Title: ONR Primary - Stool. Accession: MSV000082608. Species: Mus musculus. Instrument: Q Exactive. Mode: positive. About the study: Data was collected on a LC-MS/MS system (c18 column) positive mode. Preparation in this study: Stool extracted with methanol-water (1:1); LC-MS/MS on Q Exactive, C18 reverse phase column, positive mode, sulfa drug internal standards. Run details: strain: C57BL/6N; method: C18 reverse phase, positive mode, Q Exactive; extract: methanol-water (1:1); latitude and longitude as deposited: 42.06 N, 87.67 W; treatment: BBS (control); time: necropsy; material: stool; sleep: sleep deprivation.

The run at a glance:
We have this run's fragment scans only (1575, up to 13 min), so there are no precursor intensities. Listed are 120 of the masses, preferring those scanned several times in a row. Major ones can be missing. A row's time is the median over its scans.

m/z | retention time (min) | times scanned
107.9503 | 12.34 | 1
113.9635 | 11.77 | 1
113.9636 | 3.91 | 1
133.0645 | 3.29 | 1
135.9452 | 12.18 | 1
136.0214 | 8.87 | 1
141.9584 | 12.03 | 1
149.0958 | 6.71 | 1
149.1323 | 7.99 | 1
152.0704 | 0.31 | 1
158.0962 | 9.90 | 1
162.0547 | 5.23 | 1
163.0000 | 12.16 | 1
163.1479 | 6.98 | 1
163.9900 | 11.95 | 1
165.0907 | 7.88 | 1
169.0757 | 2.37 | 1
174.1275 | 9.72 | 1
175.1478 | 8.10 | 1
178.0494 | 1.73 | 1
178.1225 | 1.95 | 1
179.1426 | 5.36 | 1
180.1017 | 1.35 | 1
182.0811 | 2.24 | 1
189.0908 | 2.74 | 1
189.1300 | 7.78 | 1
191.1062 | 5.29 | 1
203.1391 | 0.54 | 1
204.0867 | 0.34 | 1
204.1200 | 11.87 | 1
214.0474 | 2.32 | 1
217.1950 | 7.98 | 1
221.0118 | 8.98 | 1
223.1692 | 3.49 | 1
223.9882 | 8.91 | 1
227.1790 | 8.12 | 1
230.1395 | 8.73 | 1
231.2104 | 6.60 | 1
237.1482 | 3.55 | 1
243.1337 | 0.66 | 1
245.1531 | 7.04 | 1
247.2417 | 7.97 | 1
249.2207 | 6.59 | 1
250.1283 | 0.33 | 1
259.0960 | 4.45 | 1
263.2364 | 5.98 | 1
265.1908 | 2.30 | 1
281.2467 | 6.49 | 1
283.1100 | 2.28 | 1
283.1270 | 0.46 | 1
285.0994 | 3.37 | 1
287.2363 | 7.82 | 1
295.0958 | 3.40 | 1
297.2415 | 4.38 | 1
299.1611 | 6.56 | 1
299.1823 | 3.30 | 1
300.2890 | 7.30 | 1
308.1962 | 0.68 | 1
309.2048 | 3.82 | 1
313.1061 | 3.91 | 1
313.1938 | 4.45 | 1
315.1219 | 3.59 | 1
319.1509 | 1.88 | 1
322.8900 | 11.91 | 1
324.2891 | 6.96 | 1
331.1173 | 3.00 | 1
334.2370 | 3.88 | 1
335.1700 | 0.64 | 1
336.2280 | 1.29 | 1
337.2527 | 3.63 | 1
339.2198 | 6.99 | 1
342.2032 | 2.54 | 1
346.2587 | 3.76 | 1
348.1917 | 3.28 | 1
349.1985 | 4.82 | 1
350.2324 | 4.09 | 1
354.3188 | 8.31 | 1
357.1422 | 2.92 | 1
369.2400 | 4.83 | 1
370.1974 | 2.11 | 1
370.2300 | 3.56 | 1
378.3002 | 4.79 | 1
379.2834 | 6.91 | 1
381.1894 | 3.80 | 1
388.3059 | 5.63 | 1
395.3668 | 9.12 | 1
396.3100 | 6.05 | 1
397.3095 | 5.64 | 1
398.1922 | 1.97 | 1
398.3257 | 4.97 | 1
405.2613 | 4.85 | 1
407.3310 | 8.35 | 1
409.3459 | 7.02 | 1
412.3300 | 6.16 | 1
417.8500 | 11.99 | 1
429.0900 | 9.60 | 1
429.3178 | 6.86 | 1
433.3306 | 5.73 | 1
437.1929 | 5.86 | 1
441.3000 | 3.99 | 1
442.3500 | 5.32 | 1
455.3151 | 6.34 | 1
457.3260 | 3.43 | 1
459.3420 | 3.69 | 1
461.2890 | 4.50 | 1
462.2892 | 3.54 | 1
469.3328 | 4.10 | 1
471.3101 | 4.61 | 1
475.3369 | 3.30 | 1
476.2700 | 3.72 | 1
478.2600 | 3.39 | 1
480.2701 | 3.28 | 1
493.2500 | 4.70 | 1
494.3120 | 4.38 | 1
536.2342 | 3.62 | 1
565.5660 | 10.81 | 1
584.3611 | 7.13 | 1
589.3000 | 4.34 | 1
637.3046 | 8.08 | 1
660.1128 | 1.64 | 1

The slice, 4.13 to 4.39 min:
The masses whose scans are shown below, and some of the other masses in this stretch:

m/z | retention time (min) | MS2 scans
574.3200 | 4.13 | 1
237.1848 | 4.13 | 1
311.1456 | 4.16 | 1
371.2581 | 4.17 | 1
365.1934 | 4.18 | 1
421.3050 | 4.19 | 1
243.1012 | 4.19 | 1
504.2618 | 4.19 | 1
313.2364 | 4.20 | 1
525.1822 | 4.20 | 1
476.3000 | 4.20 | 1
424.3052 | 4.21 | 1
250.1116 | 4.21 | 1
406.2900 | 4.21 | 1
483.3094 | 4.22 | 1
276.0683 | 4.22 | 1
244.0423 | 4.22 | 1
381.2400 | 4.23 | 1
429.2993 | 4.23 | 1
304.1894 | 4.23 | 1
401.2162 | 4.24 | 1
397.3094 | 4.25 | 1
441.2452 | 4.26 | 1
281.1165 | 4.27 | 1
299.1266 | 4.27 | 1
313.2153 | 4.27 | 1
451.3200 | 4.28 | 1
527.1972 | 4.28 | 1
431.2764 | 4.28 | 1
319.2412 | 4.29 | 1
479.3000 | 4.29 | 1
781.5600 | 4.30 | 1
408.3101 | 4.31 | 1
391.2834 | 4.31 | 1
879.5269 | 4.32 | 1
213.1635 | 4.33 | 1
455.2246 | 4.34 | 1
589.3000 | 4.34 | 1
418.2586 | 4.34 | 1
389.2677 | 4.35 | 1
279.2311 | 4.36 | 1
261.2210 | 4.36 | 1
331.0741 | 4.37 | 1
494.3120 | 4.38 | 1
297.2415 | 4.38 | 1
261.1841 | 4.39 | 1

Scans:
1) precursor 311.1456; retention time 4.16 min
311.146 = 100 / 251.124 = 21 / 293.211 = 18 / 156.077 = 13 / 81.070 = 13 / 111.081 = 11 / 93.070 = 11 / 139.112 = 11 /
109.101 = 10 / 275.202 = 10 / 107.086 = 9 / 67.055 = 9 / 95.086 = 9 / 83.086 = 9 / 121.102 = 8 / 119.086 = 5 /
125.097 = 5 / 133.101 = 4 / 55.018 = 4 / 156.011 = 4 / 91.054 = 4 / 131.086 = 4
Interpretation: The ion at 156.077 would be the monomer if this is a proton-bound dimer. Precursor loses C2H4O2 to 251.124. By mass alone: 139.112 C9H15O+, 111.081 C7H11O+, 109.101 C8H13+, 93.070 C7H9+, 81.070 C6H9+.

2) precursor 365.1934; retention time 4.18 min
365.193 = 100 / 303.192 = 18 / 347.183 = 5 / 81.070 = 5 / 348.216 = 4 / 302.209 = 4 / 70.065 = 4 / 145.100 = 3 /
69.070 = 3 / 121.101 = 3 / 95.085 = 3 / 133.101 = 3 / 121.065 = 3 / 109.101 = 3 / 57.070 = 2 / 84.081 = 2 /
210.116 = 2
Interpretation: Precursor loses H2O to 347.183. By mass alone: 145.100 C11H13+, 121.101 C9H13+, 81.070 C6H9+, 70.065 C4H8N+, 69.070 C5H9+. Possible markers: 70.065 (proline immonium).

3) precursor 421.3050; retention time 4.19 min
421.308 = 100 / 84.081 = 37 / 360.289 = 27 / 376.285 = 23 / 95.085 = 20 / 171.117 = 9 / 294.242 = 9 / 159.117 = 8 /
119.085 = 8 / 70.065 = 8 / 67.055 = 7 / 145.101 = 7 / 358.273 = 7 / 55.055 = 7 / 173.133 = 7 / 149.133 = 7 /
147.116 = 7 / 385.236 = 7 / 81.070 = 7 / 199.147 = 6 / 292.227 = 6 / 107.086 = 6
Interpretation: Precursor loses CH3NO to 376.285. Tentative formulas, best first: C24H41N2O4+, score 0.76. If right, neutral C24H40N2O4, [M+H]+. Under C24H41N2O4+: fragments: 376.285 C23H38NO3+, 360.289 C23H38NO2+, 294.242 C18H32NO2+, 171.117 C13H15+, 95.085 C7H11+, 84.081 C5H10N+.

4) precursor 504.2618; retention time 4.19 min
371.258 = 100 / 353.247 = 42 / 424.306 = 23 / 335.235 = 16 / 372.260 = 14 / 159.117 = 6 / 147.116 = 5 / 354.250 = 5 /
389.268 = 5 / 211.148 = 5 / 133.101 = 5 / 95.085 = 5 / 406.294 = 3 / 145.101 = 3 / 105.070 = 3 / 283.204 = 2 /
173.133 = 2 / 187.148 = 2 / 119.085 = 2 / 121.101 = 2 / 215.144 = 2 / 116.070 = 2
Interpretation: Precursor loses SO3 to 424.306. Tentative composition C24H42NO8S+. Some main peaks are unassigned, so the spectrum may be mixed.

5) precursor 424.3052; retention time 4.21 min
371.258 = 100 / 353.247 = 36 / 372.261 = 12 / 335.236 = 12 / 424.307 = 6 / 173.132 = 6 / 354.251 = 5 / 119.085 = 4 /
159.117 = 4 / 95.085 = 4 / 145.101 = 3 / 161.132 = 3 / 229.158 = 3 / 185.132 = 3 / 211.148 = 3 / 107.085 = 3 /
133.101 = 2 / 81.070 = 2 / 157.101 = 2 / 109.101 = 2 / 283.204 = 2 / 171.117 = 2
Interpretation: Likely 3-Dehydrocholic acid, CC(CCC(=O)O)C1CCC2C3C(O)CC4CC(=O)CCC4(C)C3CC(O)C12C or a close isomer (C24H38O5, [M+NH4]+). Likely class: Steroids and steroid derivatives.
Possible structures for C24H38O5 [M+NH4]+ (probability):
3-Dehydrocholic acid, CC(CCC(=O)O)C1CCC2C3C(O)CC4CC(=O)CCC4(C)C3CC(O)C12C: 39%
something else: 61%

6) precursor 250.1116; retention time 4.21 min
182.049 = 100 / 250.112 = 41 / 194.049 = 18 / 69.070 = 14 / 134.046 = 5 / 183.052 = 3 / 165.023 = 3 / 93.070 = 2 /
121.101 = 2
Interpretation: Precursor loses C4H8 to 194.049, C5H8 to 182.049. [M+H]+ of C11H15N5S; best candidate, uncertain: N-(3-methylbut-2-enyl)-2-methylsulfanyl-7H-purin-6-amine, CSc1nc(NCC=C(C)C)c2[nH]cnc2n1.
Possible structures for C11H15N5S [M+H]+ (probability):
N-(3-methylbut-2-enyl)-2-methylsulfanyl-7H-purin-6-amine, CSc1nc(NCC=C(C)C)c2[nH]cnc2n1: 62%
something else: 38%

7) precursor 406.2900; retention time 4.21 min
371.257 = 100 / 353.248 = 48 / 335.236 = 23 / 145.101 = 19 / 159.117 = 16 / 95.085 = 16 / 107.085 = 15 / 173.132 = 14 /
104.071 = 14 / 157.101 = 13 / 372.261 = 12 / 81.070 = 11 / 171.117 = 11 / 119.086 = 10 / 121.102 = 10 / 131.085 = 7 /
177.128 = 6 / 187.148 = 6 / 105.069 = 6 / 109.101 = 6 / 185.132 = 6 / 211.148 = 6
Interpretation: By mass alone: 173.132 C13H17+, 159.117 C12H15+, 145.101 C11H13+, 107.085 C8H11+, 95.085 C7H11+.

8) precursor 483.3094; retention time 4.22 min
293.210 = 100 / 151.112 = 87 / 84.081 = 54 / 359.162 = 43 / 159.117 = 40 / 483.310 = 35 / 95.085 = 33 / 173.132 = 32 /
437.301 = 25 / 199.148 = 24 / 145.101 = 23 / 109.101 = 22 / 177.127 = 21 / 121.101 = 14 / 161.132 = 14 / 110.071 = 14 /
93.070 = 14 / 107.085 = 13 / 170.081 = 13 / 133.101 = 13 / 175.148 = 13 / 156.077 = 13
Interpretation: By mass alone: 173.132 C13H17+, 159.117 C12H15+, 151.112 C10H15O+, 95.085 C7H11+, 84.081 C5H10N+. Possible markers: 84.081 (lysine or pipecolate immonium).

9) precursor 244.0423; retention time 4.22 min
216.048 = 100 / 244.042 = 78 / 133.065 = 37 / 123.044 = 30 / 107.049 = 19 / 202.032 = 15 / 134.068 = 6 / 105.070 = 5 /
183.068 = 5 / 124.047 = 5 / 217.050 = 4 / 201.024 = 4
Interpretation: Precursor loses CO to 216.048, C2H2O to 202.032. Fragments: 216.048 C12H10NOS+, 123.044 C7H7O2+, 107.049 C7H7O+. Tentative composition C13H10NO2S+.

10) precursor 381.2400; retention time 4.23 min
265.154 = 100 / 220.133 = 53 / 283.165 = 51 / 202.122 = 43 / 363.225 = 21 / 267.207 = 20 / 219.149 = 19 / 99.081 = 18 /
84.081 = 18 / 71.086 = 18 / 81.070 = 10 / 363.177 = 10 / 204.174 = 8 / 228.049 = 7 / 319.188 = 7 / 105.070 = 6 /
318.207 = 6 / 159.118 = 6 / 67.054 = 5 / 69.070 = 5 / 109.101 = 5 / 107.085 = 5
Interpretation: By mass alone: 105.070 C8H9+, 99.081 C6H11O+, 84.081 C5H10N+, 81.070 C6H9+, 71.086 C5H11+. Possible markers: 84.081 (lysine or pipecolate immonium).

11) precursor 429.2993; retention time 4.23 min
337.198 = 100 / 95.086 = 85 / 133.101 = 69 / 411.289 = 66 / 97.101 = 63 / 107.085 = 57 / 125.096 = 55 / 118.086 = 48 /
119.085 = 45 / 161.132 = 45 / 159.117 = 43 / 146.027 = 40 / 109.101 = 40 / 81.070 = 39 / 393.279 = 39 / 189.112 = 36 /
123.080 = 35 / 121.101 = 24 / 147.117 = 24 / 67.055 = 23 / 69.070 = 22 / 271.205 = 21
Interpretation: Precursor loses H2O to 411.289, 2 H2O to 393.279. By mass alone: 133.101 C10H13+, 118.086 C5H12NO2+, 107.085 C8H11+, 97.101 C7H13+, 95.086 C7H11+.

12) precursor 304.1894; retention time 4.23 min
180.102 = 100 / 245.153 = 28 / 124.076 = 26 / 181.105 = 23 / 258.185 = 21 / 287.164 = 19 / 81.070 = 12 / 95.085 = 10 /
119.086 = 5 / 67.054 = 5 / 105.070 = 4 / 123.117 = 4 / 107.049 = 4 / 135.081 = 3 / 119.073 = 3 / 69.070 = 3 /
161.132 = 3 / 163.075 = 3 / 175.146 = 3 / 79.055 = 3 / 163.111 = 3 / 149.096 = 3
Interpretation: By mass alone: 124.076 C7H10NO+, 119.086 C9H11+, 95.085 C7H11+, 81.070 C6H9+. Tentative formulas, best first: C18H26NO3+, score 0.82.

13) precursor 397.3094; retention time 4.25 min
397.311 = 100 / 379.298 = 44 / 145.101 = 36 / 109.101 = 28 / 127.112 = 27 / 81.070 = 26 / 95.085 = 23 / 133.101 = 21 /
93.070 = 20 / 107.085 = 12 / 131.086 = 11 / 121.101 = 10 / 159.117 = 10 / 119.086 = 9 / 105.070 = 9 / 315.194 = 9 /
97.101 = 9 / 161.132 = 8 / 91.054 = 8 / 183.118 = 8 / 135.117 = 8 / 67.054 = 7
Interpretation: By mass alone: 145.101 C11H13+, 127.112 C8H15O+, 109.101 C8H13+, 95.085 C7H11+, 81.070 C6H9+.

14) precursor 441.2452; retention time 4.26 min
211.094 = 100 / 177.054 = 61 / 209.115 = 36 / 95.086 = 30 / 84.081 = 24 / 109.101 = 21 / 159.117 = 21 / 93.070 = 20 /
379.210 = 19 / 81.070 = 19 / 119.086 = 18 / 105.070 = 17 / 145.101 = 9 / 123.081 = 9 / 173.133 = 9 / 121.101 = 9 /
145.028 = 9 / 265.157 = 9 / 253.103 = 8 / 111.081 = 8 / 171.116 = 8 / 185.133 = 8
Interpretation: By mass alone: 159.117 C12H15+, 109.101 C8H13+, 95.086 C7H11+, 93.070 C7H9+, 84.081 C5H10N+. Possible markers: 84.081 (lysine or pipecolate immonium).

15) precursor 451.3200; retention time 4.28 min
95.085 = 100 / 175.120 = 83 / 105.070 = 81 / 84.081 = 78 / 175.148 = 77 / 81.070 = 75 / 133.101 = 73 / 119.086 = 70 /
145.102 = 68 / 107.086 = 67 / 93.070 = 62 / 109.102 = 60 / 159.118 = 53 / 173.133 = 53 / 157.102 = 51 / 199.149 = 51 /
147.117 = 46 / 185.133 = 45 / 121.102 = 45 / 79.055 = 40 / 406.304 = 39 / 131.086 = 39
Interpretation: By mass alone: 133.101 C10H13+, 105.070 C8H9+, 95.085 C7H11+, 84.081 C5H10N+, 81.070 C6H9+. Possible markers: 84.081 (lysine or pipecolate immonium).

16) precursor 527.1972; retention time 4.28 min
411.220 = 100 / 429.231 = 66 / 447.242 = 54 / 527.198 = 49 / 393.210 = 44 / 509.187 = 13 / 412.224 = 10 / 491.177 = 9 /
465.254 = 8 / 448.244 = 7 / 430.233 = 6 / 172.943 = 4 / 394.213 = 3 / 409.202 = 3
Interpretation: Precursor loses H2O to 509.187, SO3 to 447.242.

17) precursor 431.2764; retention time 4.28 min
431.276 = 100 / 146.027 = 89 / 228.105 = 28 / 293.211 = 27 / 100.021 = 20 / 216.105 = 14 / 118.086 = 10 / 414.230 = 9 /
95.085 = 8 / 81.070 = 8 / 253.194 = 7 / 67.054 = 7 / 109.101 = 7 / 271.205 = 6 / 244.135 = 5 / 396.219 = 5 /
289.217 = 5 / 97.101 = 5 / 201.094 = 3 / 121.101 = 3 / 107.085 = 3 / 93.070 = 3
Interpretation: Tentative composition C24H40NaO5+. A better scan would help confirm this. Some main peaks are unassigned, so the spectrum may be mixed.

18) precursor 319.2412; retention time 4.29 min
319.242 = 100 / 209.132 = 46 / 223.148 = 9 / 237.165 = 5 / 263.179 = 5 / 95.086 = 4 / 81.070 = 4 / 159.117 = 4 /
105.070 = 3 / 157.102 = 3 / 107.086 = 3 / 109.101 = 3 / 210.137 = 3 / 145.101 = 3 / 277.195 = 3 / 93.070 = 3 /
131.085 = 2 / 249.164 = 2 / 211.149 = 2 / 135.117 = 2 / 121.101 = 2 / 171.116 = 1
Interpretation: Precursor loses C4H8 to 263.179. Tentative composition C24H31+. A better scan would help confirm this.

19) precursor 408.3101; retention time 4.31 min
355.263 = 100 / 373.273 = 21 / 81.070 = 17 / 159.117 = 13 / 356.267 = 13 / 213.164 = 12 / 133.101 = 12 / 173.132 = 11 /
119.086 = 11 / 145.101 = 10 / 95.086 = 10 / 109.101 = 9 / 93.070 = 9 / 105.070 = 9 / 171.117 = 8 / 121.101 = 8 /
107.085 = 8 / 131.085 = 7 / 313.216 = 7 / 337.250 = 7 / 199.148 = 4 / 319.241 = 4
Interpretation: Ion formula C24H42NO4+; adduct and structure open. Likely class: Steroids and steroid derivatives.
Possible structures for C24H38O4 [M+NH4]+ (probability):
Apocholic acid, CC(CCC(=O)O)C1CCC2=C3CCC4CC(O)CCC4(C)C3CC(O)C21C: 37%
7alpha-hydroxy-3-oxo-5beta-cholan-24-oate, CC(CCC(=O)O)C1CCC2C3C(O)CC4CC(=O)CCC4(C)C3CCC12C: 7%
something else: 56%

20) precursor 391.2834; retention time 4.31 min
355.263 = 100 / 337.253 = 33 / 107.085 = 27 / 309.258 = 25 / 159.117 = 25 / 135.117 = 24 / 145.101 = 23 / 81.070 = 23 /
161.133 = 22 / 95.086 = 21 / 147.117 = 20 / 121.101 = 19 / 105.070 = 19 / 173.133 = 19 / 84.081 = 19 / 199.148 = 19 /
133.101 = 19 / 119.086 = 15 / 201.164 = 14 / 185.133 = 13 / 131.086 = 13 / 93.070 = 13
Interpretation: Neutral losses: H4O2 (two waters) to 355.263. [M+H-H2O]+, C24H40O5, CC(CCC(=O)O)C1CCC2C3C(O)CC4CC(O)CCC4(C)C3CC(O)C12C, cholic acid [level 2]. Belongs to Steroids and steroid derivatives.

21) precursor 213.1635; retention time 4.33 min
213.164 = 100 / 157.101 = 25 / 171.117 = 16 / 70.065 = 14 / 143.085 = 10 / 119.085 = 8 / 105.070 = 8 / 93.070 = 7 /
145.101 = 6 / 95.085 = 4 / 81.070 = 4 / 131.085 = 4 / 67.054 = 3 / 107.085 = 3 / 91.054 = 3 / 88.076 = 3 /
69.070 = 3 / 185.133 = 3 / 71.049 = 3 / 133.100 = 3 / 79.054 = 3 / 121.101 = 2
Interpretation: Precursor loses C2H4 to 185.133, C3H6 to 171.117, C4H8 to 157.101, C5H8 to 145.101. By mass alone: 171.117 C13H15+, 157.101 C12H13+, 143.085 C11H11+, 119.085 C9H11+, 105.070 C8H9+.

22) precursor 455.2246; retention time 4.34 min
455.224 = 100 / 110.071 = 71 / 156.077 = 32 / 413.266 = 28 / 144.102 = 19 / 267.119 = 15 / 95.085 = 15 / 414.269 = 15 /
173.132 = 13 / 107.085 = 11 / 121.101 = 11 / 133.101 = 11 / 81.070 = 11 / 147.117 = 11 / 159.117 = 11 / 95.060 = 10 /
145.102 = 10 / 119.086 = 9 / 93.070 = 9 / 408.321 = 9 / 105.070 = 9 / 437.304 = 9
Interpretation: By mass alone: 173.132 C13H17+, 156.077 C6H10N3O2+, 144.102 C7H14NO2+, 110.071 C5H8N3+, 95.085 C7H11+. Possible markers: 110.071 (histidine immonium).

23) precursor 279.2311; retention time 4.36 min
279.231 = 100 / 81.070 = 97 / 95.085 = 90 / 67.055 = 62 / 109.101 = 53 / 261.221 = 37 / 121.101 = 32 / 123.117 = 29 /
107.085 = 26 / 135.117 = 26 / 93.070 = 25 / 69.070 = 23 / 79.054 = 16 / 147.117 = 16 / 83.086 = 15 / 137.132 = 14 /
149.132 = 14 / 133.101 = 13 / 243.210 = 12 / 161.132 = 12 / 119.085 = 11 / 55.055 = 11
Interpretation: Fragment formulas: 95.085 C7H11+, 81.070 C6H9+. Ion formula C18H31O2+; adduct and structure open. Likely class: Fatty Acyls.

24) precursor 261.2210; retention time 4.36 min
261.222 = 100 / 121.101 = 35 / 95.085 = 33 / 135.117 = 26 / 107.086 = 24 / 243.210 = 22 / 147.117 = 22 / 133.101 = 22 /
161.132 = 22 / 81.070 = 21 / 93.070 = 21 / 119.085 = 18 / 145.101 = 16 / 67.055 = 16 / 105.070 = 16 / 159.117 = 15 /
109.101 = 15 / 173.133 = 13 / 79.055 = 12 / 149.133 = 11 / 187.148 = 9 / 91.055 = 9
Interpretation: Assigned ions: 243.210 C18H27+, 147.117 C11H15+, 135.117 C10H15+, 121.101 C9H13+, 107.086 C8H11+, 95.085 C7H11+. Ion formula C18H29O+; adduct and structure open. Likely class: Fatty Acyls.

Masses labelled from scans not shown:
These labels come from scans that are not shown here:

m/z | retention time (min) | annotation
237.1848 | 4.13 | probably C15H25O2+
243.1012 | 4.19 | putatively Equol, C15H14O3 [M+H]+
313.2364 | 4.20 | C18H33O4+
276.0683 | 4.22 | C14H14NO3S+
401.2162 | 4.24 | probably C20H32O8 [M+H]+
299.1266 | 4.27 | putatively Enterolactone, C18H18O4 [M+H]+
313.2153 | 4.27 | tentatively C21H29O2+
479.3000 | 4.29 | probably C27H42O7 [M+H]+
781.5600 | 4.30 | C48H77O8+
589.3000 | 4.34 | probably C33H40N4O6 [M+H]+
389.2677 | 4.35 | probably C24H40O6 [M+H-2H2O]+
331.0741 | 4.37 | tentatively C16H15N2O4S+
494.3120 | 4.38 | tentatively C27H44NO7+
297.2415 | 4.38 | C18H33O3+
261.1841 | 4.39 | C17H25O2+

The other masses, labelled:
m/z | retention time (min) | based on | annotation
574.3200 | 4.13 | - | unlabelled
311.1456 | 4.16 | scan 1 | unlabelled
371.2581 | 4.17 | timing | probably [M+H-2H2O]+ of the molecule that gives 424.3052 (likely 3-Dehydrocholic acid or an isomer)
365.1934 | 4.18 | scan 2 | unlabelled
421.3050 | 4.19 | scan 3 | unlabelled
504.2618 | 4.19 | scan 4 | tentatively C24H42NO8S+ (the spectrum may be mixed)
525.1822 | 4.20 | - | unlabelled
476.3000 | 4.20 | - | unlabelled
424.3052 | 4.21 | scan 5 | likely 3-Dehydrocholic acid or an isomer, C24H38O5 [M+NH4]+
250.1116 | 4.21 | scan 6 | tentatively N-(3-methylbut-2-enyl)-2-methylsulfanyl-7H-purin-6-amine, C11H15N5S [M+H]+
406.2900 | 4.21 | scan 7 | unlabelled
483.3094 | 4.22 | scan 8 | unlabelled
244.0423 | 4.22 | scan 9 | tentatively C13H10NO2S+
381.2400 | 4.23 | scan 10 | unlabelled
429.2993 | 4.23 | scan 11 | unlabelled
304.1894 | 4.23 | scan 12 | unlabelled
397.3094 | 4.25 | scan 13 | unlabelled
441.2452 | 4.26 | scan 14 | unlabelled
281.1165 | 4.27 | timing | probably [M+H-H2O]+ of the molecule that gives 299.1266 (putatively Enterolactone)
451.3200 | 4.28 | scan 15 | unlabelled
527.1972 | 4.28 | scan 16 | unlabelled
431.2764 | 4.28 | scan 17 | tentatively C24H40NaO5+ (the spectrum may be mixed)
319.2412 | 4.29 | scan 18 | tentatively C24H31+
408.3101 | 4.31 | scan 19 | C24H42NO4+
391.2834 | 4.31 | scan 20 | putatively cholic acid, C24H40O5 [M+H-H2O]+
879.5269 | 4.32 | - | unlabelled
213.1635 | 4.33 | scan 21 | unlabelled
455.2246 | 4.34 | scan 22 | unlabelled
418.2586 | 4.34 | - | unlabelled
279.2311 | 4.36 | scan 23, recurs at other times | C18H31O2+ (perhaps background, or a peak's tail)
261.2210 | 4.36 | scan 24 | C18H29O+

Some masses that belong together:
- At 4.21 min, 2 masses probably come from one molecule, likely 3-Dehydrocholic acid or an isomer (C24H38O5): 424.3052 [M+NH4]+ and 371.2581 [M+H-2H2O]+.
- At 4.27 min, 2 masses probably come from one molecule, putatively Enterolactone (C18H18O4): 299.1266 [M+H]+ and 281.1165 [M+H-H2O]+.